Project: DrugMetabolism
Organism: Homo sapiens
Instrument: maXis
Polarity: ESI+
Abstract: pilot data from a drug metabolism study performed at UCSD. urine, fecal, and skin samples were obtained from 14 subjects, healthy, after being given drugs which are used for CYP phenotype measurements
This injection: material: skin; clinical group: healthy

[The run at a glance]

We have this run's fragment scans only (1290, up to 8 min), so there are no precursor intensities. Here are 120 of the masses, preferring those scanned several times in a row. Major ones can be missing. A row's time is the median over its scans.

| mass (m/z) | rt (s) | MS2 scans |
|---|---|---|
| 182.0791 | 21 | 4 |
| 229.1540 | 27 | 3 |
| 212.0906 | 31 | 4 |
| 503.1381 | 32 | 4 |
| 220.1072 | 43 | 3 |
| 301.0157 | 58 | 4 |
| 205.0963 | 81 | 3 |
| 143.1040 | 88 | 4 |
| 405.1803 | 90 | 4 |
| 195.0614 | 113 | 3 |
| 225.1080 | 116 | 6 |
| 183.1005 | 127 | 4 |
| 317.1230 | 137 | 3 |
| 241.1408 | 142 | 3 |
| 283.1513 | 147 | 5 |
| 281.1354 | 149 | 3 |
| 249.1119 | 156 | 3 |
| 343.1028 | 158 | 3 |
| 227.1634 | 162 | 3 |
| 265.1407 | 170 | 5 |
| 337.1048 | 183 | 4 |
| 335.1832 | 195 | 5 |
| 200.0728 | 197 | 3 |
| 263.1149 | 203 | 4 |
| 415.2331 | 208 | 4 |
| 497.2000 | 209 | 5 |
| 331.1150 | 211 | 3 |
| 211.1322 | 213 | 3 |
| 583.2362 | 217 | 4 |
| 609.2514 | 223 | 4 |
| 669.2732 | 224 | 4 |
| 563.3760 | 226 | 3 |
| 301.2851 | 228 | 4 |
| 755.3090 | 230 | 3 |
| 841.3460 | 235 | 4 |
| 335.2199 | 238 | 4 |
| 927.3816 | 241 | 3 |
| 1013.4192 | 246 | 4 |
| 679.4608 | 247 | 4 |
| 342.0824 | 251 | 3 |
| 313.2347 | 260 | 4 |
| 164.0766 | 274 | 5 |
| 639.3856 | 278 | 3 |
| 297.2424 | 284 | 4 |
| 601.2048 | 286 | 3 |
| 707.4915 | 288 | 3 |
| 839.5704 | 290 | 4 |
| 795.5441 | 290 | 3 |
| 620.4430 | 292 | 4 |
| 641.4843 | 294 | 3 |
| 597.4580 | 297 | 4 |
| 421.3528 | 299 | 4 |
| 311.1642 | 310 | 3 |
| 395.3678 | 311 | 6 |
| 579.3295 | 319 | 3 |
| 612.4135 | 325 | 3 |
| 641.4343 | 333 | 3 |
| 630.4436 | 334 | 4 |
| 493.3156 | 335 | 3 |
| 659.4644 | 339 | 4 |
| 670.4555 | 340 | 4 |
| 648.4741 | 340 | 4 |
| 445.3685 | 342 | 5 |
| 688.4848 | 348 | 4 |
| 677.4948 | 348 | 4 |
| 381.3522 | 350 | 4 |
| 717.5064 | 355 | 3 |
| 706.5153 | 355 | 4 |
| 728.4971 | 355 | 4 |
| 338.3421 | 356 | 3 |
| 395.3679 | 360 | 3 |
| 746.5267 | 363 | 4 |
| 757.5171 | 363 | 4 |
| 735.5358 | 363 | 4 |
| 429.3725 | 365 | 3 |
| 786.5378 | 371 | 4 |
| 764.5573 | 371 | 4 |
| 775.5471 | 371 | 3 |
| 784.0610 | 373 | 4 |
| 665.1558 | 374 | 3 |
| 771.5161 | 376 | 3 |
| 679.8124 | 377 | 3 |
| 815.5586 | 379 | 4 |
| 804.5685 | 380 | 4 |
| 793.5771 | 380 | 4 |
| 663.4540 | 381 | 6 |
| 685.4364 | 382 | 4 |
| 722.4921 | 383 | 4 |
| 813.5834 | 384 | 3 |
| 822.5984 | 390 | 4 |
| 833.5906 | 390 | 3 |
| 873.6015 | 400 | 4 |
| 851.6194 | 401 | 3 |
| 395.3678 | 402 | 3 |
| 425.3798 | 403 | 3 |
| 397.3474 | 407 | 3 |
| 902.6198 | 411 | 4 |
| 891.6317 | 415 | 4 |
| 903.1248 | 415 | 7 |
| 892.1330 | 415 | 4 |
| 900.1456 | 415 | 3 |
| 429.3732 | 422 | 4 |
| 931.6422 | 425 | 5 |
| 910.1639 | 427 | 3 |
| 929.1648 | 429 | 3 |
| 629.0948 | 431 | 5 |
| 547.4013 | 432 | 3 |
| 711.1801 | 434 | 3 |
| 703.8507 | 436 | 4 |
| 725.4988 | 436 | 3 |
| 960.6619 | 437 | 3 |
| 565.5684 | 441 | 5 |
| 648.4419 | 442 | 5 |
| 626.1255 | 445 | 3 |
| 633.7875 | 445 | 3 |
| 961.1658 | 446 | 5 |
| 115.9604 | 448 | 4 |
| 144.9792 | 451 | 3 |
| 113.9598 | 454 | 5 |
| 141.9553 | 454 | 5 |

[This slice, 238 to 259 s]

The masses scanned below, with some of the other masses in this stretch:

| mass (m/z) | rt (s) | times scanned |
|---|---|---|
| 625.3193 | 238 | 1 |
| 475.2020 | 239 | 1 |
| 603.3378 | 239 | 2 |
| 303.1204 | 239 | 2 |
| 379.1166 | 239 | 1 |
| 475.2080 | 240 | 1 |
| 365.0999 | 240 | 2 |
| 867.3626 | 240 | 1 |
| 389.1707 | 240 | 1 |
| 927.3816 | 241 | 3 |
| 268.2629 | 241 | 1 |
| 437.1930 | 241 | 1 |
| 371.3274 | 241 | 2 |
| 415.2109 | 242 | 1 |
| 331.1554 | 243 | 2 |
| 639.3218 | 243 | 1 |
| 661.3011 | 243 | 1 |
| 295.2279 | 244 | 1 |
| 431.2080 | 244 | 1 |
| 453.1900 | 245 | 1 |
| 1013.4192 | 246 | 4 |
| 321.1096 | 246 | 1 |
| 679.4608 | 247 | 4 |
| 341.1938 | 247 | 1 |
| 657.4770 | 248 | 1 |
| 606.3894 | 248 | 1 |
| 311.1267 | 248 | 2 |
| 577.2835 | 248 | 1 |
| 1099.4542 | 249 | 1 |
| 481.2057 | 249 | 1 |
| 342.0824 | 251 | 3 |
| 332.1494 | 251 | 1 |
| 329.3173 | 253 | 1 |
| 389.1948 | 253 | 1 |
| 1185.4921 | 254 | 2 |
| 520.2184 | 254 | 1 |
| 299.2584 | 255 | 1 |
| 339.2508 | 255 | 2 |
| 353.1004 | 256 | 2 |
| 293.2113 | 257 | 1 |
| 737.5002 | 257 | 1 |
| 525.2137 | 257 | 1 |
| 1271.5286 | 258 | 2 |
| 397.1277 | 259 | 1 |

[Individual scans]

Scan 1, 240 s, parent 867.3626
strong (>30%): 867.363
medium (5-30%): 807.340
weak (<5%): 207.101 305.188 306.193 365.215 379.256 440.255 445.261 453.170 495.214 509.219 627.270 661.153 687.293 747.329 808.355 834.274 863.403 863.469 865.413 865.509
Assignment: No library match. No formula scored well. Losses from the precursor: C2H4O2 to 807.340, C6H12O6 to 687.293.

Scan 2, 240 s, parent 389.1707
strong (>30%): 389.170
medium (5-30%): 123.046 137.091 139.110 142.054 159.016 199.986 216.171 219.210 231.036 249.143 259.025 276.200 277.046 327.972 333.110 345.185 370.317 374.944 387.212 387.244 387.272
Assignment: Tentative composition C16H31NaO7P+. Another ion of the same compound would help confirm this.

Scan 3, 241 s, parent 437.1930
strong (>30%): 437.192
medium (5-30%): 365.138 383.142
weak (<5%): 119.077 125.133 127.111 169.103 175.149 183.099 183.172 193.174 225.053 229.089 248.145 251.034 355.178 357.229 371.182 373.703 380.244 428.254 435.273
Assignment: Tentative composition C24H30NaO6+. Another ion of the same compound would help confirm this.

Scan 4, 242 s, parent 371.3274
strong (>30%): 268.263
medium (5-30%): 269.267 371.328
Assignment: Tentative composition C21H43N2O3+. (p = 0.77).
Annotated peaks:
  371.328 precursor
  268.263 C17H34NO+ (C4H9NO2 lost)

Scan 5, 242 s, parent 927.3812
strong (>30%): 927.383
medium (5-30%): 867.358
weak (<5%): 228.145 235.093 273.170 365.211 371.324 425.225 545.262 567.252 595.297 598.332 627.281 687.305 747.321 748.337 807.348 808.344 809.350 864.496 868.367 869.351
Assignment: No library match. No formula scored well. Losses from the precursor: C2H4O2 to 867.358, C6H12O6 to 747.321.

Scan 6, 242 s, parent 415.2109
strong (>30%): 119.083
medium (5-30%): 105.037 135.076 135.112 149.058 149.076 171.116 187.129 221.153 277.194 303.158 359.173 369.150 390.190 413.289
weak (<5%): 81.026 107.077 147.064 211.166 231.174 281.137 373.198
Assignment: C24H31O6+; most likely C24H30O6 as [M+H]+. No structure assigned. Some main peaks are unassigned, so the spectrum may be mixed.

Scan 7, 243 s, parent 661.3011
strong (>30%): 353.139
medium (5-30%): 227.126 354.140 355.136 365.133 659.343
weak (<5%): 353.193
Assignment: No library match. Formula candidates: C31H50O13P+, score 0.09.

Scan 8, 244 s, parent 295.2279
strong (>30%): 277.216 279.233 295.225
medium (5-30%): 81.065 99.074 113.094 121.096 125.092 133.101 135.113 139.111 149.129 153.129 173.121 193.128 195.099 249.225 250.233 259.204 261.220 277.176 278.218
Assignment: Tentative composition C18H31O3+.

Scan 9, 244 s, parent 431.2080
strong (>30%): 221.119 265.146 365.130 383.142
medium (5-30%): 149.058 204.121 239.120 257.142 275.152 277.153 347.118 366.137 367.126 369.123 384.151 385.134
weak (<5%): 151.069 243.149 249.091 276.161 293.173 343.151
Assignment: Tentative composition C24H31O7+. This scan alone may not settle the call. Some main peaks are unassigned, so the spectrum may be mixed.

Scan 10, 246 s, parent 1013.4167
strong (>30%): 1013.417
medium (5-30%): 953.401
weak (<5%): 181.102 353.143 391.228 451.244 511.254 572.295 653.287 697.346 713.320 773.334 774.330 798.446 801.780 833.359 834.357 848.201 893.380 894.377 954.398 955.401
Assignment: Tentative composition C46H70NaO23+. This scan alone may not settle the call. (p = 0.72).
Annotated peaks:
  1013.417 precursor
  181.102 C14H13+

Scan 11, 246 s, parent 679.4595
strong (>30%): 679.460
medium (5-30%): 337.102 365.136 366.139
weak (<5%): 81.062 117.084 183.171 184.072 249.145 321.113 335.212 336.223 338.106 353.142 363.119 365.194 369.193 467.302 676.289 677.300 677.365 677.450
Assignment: Tentative composition C33H68NaO12+. Another ion of the same compound would help confirm this.

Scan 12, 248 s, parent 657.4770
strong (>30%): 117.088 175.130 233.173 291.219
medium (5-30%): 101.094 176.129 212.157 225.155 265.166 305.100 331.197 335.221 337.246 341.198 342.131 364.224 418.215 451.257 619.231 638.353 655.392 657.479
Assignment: The ion is C33H69O12+. This scan alone may not settle the call. Some main peaks are unassigned, so the spectrum may be mixed.

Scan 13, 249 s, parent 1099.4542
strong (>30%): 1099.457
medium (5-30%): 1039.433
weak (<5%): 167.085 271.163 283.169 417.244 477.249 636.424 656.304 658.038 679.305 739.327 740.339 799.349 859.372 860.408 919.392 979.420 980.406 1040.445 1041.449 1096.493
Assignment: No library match. No formula scored well. Losses from the precursor: C2H4O2 to 1039.433, C6H12O6 to 919.392.

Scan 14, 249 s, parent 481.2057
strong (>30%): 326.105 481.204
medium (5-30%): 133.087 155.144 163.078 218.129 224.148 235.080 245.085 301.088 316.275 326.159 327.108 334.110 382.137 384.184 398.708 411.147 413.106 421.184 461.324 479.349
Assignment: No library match. No formula scored well. Losses from the precursor: C2H4O2 to 421.184. Low-mass fragments fit 155.144 C10H19O+.

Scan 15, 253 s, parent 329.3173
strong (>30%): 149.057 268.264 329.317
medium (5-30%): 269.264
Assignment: [M+H]+ of C19H40N2O2; a weak lead is N,N-dimethyl-3-(tetradecanoylamino)propan-1-amine oxide, CCCCCCCCCCCCCC(=O)NCCC[N+](C)(C)[O-] or something close to it. This scan alone may not settle the call. (p = 0.51).
Annotated peaks:
  329.317 precursor
  268.264 C17H34NO+ (C2H7NO lost)

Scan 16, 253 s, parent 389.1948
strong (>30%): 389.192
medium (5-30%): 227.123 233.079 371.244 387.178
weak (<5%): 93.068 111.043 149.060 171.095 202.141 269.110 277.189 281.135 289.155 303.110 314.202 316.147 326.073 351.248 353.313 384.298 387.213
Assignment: Tentative composition C20H30NaO6+. This scan alone may not settle the call.

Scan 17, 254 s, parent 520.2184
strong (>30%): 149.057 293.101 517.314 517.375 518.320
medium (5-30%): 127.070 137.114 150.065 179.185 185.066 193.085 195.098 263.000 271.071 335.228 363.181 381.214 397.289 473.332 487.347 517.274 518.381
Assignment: The ion is C26H34NO10+. Another ion of the same compound would help confirm this. Some main peaks are unassigned, so the spectrum may be mixed.

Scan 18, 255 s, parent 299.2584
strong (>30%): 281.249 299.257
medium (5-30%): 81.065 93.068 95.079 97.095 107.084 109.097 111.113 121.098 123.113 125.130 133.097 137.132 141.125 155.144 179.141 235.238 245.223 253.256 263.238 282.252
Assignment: The ion is C18H35O3+. This scan alone may not settle the call.

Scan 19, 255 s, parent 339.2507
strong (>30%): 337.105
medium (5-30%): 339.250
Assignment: Tentative composition C18H36NaO4+. Some main peaks are unassigned, so the spectrum may be mixed.

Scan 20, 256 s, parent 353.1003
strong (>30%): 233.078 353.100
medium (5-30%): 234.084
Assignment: C18H18NaO6+; most likely C18H18O6 as [M+Na]+. No structure assigned. (p = 0.90).
Candidates for C18H18O6 [M+Na]+, with the chance of each:
  0.22 O=C(OCCOCCOC(=O)c1ccccc1O)c1ccccc1 (in silico)
  0.78 other

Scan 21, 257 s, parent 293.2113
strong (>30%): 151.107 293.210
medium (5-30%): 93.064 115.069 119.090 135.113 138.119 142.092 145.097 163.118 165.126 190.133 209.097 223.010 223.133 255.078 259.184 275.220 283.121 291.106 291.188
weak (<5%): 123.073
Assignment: The ion is C18H29O3+. This scan alone may not settle the call.

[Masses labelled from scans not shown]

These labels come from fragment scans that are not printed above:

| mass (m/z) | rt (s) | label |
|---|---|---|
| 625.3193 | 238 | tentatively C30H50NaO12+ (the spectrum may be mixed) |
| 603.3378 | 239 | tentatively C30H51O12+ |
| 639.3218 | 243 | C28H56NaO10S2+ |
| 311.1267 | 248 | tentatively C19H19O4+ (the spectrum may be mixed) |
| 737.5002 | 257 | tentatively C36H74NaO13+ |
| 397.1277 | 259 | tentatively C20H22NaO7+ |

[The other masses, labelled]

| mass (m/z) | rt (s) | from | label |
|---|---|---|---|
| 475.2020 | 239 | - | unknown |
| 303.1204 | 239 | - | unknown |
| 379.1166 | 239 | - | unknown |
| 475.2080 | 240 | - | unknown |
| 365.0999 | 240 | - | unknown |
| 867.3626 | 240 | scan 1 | unknown |
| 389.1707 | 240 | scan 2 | tentatively C16H31NaO7P+ |
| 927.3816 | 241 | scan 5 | unknown |
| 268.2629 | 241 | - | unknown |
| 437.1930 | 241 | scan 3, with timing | probably [M+Na]+ of the molecule that gives 415.2109 (C24H30O6) |
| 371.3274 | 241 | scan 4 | tentatively C21H43N2O3+ |
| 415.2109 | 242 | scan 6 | probably C24H30O6 [M+H]+ (the spectrum may be mixed) |
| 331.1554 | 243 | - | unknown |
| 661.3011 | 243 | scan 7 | unknown |
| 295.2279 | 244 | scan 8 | tentatively C18H31O3+ |
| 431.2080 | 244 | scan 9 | tentatively C24H31O7+ (the spectrum may be mixed) |
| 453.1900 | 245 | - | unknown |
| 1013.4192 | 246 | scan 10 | tentatively C46H70NaO23+ |
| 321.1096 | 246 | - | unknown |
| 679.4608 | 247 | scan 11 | tentatively C33H68NaO12+ |
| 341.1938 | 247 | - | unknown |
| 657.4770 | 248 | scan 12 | probably C33H69O12+ (the spectrum may be mixed) |
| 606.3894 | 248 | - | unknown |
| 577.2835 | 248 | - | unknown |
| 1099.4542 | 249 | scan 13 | unknown |
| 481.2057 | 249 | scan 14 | unknown |
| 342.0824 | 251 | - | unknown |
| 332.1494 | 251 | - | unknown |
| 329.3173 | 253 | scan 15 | tentatively N,N-dimethyl-3-(tetradecanoylamino)propan-1-amine oxide or an isomer, C19H40N2O2 [M+H]+, usually a lab contaminant |
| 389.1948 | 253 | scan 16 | tentatively C20H30NaO6+ |
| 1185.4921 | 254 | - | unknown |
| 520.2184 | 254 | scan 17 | probably C26H34NO10+ (the spectrum may be mixed) |
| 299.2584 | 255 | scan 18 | probably C18H35O3+ |
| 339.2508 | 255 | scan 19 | tentatively C18H36NaO4+ (the spectrum may be mixed) |
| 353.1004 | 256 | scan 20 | probably C18H18O6 [M+Na]+ |
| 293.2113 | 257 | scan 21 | probably C18H29O3+ |
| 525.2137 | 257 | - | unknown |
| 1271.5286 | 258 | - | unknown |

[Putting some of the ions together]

- At 242 s, 2 masses probably come from one molecule, C24H30O6: 415.2109 [M+H]+ and 437.1930 [M+Na]+.